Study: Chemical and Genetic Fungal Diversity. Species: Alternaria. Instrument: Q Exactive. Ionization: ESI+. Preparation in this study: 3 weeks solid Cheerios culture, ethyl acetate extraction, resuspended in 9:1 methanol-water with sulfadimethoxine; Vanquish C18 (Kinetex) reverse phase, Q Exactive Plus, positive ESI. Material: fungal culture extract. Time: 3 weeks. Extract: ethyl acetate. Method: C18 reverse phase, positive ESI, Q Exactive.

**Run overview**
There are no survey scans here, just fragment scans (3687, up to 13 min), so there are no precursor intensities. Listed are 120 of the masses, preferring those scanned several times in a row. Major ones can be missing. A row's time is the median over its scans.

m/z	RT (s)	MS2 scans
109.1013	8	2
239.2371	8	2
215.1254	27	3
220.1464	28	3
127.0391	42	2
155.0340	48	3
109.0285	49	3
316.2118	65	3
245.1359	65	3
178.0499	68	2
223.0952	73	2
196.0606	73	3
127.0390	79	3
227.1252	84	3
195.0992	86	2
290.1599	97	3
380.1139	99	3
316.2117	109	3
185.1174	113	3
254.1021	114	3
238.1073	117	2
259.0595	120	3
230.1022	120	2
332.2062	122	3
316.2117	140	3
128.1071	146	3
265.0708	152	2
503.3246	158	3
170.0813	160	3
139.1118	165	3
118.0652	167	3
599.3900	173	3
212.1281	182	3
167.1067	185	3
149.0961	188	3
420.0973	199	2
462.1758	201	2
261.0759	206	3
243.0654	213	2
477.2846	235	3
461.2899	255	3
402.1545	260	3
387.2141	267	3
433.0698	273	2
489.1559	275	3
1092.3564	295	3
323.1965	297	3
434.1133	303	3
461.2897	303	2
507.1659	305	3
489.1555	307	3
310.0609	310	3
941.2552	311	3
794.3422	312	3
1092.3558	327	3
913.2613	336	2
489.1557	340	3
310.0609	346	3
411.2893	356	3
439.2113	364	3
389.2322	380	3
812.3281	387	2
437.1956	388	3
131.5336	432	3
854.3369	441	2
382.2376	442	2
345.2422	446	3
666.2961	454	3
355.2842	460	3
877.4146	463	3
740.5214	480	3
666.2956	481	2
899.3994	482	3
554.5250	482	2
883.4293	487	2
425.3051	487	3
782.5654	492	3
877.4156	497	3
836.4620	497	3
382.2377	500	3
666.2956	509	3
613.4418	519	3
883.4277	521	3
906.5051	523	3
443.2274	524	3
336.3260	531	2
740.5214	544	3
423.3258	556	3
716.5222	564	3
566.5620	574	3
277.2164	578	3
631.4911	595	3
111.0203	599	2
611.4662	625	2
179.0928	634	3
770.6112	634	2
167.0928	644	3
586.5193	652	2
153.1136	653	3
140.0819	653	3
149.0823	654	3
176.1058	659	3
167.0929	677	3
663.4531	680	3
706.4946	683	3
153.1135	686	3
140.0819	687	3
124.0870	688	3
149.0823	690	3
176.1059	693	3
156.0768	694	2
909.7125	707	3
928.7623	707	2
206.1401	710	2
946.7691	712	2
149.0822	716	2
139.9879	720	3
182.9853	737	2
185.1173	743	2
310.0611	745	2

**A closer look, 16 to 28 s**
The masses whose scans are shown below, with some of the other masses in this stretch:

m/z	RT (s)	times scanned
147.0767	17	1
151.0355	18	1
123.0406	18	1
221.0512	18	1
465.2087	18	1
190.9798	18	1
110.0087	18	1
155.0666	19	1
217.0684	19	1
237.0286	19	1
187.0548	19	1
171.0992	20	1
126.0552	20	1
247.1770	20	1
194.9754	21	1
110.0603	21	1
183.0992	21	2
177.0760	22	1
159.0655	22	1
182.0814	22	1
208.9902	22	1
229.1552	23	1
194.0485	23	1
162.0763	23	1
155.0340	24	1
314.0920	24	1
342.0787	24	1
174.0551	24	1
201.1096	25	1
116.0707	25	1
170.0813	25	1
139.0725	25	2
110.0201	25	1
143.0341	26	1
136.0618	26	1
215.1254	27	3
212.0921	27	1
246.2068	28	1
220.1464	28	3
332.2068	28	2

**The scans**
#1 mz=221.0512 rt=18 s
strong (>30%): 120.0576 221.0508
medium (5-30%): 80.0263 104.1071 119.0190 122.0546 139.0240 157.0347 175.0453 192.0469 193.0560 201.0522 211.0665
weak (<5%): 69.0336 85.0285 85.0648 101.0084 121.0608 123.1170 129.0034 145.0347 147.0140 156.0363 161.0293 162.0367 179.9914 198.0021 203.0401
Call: Neutral losses: CO to 193.0560, CH2O2 to 175.0453, C2H4O2 to 161.0293, CH2O2 + H2O to 157.0347.

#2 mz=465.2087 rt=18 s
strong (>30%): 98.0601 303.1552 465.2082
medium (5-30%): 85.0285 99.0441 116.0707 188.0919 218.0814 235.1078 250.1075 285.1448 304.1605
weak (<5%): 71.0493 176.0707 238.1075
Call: [M+H]+ of C19H32N2O11; a weak lead is COC1=C(NC(CCC(N)=O)COC2OC(CO)C(O)C(O)C2O)CC(O)(CO)CC1=O or something close to it.
Structure candidates for C19H32N2O11 [M+H]+, most likely first:
COC1=C(NC(CCC(N)=O)COC2OC(CO)C(O)C(O)C2O)CC(O)(CO)CC1=O (26%)
COC1=C(NC(CCC(N)=O)COC2C(CO)OC(O)C(O)C2O)CC(O)(CO)CC1=O (13%)
something else (61%)
Peak formulas, by exact mass:
m/z 71.0493 C4H7O+
m/z 85.0285 C4H5O2+
m/z 98.0601 C5H8NO+
m/z 99.0441 C5H7O2+
m/z 116.0707 C5H10NO2+
m/z 176.0707 C10H10NO2+
m/z 188.0919 C8H14NO4+
m/z 218.0814 C12H12NO3+
m/z 235.1078 C12H15N2O3+
m/z 238.1075 C12H16NO4+
m/z 250.1075 C13H16NO4+
m/z 285.1448 C13H21N2O5+
m/z 303.1552 C13H23N2O6+
m/z 465.2082 C19H33N2O11+ precursor

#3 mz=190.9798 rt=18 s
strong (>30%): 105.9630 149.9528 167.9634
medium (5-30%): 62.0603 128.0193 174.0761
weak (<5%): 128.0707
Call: Reads as inorganic or metal-containing ion.

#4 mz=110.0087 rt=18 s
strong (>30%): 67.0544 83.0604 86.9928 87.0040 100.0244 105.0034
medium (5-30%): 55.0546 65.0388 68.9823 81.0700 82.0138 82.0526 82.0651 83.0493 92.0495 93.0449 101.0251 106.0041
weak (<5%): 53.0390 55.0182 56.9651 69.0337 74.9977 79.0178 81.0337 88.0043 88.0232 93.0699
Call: Probably not a sample metabolite as such: magnesium adduct ion, MgC3H4NO2+.

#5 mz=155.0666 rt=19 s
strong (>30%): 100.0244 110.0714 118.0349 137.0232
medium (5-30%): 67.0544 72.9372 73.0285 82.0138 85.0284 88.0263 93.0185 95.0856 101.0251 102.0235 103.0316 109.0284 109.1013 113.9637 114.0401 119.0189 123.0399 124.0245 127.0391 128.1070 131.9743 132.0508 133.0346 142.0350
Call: Small ions: 73.0285 C3H5O2+.

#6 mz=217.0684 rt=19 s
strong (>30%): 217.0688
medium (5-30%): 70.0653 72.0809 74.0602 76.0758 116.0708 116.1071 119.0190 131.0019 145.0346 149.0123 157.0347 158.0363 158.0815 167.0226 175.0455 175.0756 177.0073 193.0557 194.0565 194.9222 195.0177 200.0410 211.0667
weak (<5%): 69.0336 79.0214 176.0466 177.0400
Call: Neutral losses: NH3 to 200.0410. Small ions: 74.0602 C3H8NO+, 70.0653 C4H8N+.

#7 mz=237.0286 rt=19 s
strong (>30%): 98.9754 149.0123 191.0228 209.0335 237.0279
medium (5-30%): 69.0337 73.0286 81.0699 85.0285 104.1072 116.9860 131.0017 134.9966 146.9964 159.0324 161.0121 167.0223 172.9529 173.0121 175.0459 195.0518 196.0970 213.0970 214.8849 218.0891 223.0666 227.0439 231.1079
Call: Probably not a sample metabolite as such: calcium adduct ion, CaC6H13O7+.

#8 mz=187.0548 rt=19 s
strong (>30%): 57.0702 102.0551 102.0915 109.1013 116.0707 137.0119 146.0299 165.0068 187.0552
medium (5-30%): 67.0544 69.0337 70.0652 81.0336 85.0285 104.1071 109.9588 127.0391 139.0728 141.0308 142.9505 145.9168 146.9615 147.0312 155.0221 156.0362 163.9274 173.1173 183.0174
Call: Small ions: 102.0551 C4H8NO2+, 85.0285 C4H5O2+, 81.0336 C5H5O+, 70.0652 C4H8N+, 69.0337 C4H5O+, 67.0544 C5H7+, 57.0702 C4H9+.

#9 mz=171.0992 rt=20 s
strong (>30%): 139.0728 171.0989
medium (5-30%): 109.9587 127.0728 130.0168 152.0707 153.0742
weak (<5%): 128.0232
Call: [M+H]+ of C5H10N6O, probably 2-N-(methoxymethyl)-1,3,5-triazine-2,4,6-triamine, COCNc1nc(N)nc(N)n1. Class: Triazines.
Structure candidates for C5H10N6O [M+H]+, most likely first:
2-N-(methoxymethyl)-1,3,5-triazine-2,4,6-triamine, COCNc1nc(N)nc(N)n1 (73%)
something else (27%)

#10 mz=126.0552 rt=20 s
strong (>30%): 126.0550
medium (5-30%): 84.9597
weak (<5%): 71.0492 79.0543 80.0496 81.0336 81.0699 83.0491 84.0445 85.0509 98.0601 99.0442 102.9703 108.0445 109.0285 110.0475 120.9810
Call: Ion formula C6H8NO2+; adduct and structure open.

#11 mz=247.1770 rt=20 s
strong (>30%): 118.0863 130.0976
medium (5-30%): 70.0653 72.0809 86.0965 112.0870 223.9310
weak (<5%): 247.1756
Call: Small ions: 130.0976 C5H12N3O+, 118.0863 C5H12NO2+, 112.0870 C5H10N3+, 86.0965 C5H12N+, 72.0809 C4H10N+, 70.0653 C4H8N+. Ranked ion formulas (unconfirmed): C10H23N4O3+, score 0.10.

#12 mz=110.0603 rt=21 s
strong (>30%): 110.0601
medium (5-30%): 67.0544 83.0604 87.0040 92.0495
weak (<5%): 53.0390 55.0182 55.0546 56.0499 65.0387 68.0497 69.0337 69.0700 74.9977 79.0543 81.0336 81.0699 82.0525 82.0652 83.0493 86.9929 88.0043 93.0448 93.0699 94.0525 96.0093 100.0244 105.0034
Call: Ion C6H8NO+, likely [M+H]+ of C6H7NO; structure open.

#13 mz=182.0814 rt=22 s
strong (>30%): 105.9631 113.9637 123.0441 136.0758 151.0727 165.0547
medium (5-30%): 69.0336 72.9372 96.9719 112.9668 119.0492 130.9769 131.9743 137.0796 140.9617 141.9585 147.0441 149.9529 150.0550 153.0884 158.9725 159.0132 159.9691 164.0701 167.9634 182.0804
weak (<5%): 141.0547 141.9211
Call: Tentatively Tyrosine, NC(Cc1ccc(O)cc1)C(=O)O (C9H11NO3, [M+H]+). Much of the strong signal is not assigned to this ion.

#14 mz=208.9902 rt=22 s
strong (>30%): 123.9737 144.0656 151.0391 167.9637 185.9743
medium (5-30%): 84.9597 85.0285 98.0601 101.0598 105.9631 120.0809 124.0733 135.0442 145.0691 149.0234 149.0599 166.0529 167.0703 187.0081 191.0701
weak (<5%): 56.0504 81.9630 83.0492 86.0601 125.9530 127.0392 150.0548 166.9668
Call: Probably not a sample metabolite as such: calcium adduct ion, CaC3H9N2O4S+.

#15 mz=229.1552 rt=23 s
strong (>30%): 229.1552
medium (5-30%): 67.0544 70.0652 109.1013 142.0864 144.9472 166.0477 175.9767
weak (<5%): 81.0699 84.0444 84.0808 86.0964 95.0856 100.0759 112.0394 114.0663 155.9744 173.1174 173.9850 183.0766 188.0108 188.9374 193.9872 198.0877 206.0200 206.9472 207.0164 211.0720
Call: Ion formula C11H21N2O3+; adduct and structure open. This scan alone may not settle the call.
Peak formulas, by exact mass:
m/z 67.0544 C5H7+
m/z 70.0652 C4H8N+
m/z 81.0699 C6H9+
m/z 84.0444 C4H6NO+
m/z 84.0808 C5H10N+
m/z 86.0964 C5H12N+
m/z 95.0856 C7H11+
m/z 100.0759 C5H10NO+
m/z 109.1013 C8H13+
m/z 112.0394 C5H6NO2+
m/z 142.0864 C7H12NO2+ loss of C4H9NO
m/z 173.1174 C9H17O3+ loss of C2H4N2
m/z 229.1552 C11H21N2O3+ precursor

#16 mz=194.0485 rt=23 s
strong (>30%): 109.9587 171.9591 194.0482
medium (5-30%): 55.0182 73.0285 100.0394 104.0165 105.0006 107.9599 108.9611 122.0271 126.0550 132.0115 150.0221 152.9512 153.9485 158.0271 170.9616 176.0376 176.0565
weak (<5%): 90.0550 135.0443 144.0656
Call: Neutral losses: H2O to 176.0376, 2 H2O to 158.0271. Small ions: 100.0394 C4H6NO2+, 73.0285 C3H5O2+, 55.0182 C3H3O+.

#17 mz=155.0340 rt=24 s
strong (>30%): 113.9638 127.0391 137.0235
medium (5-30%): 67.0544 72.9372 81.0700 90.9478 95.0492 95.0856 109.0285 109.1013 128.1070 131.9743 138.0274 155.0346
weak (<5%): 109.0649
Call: Ion C7H7O4+, likely [M+H]+ of C7H6O4; structure open.
Peak formulas, by exact mass:
m/z 67.0544 C5H7+ loss of C2O4
m/z 109.0285 C6H5O2+ loss of CH2O2
m/z 127.0391 C6H7O3+ loss of CO
m/z 137.0235 C7H5O3+ loss of H2O
m/z 155.0346 C7H7O4+ precursor

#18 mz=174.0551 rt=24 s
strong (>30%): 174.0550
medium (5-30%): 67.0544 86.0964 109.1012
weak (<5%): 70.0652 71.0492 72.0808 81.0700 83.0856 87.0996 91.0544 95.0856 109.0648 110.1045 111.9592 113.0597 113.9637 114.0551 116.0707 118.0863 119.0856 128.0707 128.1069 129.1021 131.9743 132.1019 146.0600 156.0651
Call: Ion formula probably C10H8NO2+. This scan alone may not settle the call.

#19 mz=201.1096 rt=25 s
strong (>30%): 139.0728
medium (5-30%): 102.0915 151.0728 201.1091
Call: Ion C6H13N6O2+, likely [M+H]+ of C6H12N6O2; structure open.
Structure candidates for C6H12N6O2 [M+H]+, most likely first:
COCNc1nc(N)nc(NCO)n1 (24%)
something else (76%)

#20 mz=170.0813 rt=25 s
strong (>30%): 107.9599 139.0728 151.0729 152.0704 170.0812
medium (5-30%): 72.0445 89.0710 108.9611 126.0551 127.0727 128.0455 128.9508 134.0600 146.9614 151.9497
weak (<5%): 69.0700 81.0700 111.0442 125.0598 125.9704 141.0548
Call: Ion formula probably C8H12NO3+. Much of the strong signal is not assigned to this ion.

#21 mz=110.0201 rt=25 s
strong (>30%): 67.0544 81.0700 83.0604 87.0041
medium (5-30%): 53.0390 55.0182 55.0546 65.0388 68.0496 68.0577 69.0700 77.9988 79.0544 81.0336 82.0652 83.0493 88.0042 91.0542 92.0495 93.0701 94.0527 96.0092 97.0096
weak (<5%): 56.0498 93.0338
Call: Small ions: 65.0388 C5H5+, 55.0182 C3H3O+.

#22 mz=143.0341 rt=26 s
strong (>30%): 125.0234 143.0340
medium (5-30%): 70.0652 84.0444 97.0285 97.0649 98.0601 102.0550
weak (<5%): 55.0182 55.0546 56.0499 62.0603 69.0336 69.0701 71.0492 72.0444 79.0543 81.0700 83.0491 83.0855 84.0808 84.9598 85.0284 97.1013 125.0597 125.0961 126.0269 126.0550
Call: Neutral losses: H2O to 125.0234, CH2O2 to 97.0285. Small ions: 125.0234 C6H5O3+, 97.0285 C5H5O2+, 85.0284 C4H5O2+, 83.0491 C5H7O+, 71.0492 C4H7O+, 69.0336 C4H5O+, 55.0546 C4H7+, 55.0182 C3H3O+.

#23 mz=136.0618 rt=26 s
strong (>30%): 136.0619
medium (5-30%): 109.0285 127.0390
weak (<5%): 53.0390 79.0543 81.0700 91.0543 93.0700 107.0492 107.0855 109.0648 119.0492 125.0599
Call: Ion formula probably C5H6N5+.

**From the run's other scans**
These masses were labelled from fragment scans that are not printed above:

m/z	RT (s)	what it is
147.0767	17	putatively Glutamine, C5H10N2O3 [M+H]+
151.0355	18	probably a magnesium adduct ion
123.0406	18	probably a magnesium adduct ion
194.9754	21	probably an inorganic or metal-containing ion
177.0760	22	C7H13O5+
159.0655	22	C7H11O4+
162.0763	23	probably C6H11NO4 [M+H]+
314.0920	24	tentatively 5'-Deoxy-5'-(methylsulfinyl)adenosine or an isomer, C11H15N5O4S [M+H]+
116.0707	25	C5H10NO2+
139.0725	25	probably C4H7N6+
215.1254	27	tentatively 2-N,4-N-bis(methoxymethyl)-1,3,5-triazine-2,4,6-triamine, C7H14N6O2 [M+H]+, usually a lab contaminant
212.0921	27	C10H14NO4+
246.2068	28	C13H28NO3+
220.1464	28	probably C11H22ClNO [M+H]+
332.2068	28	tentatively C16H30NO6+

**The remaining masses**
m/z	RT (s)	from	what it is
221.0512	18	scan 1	unassigned
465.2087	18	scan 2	tentatively COC1=C(NC(CCC(N)=O)COC2OC(CO)C(O)C(O)C2O)CC(O)(CO)CC1=O or an isomer, C19H32N2O11 [M+H]+
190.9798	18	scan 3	probably an inorganic or metal-containing ion
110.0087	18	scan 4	probably a magnesium adduct ion
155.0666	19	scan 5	unassigned
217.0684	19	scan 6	unassigned
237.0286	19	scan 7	probably a calcium adduct ion
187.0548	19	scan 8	unassigned
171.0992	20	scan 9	likely 2-N-(methoxymethyl)-1,3,5-triazine-2,4,6-triamine, C5H10N6O [M+H]+
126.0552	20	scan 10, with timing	probably [M+H-2H2O]+ of the molecule that gives 162.0763 (C6H11NO4)
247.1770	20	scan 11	unassigned
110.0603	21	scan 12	probably C6H7NO [M+H]+
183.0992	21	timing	probably [M+H-H2O]+ of the molecule that gives 201.1096 (C6H12N6O2)
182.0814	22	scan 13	tentatively Tyrosine, C9H11NO3 [M+H]+ (the spectrum may be mixed)
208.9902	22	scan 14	probably a calcium adduct ion
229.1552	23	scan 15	probably C11H21N2O3+
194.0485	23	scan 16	unassigned
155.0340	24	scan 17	probably C7H6O4 [M+H]+
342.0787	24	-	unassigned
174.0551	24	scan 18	tentatively C10H8NO2+
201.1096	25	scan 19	probably C6H12N6O2 [M+H]+
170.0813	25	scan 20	tentatively C8H12NO3+ (the spectrum may be mixed)
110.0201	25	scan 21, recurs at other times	unassigned (perhaps background, or a peak's tail)
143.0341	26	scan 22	unassigned
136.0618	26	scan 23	tentatively C5H6N5+

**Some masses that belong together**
- At 23 s, 2 masses probably come from one molecule, C6H11NO4: 162.0763 [M+H]+ and 126.0552 [M+H-2H2O]+.
- At 25 s, 2 masses probably come from one molecule, C6H12N6O2: 201.1096 [M+H]+ and 183.0992 [M+H-H2O]+.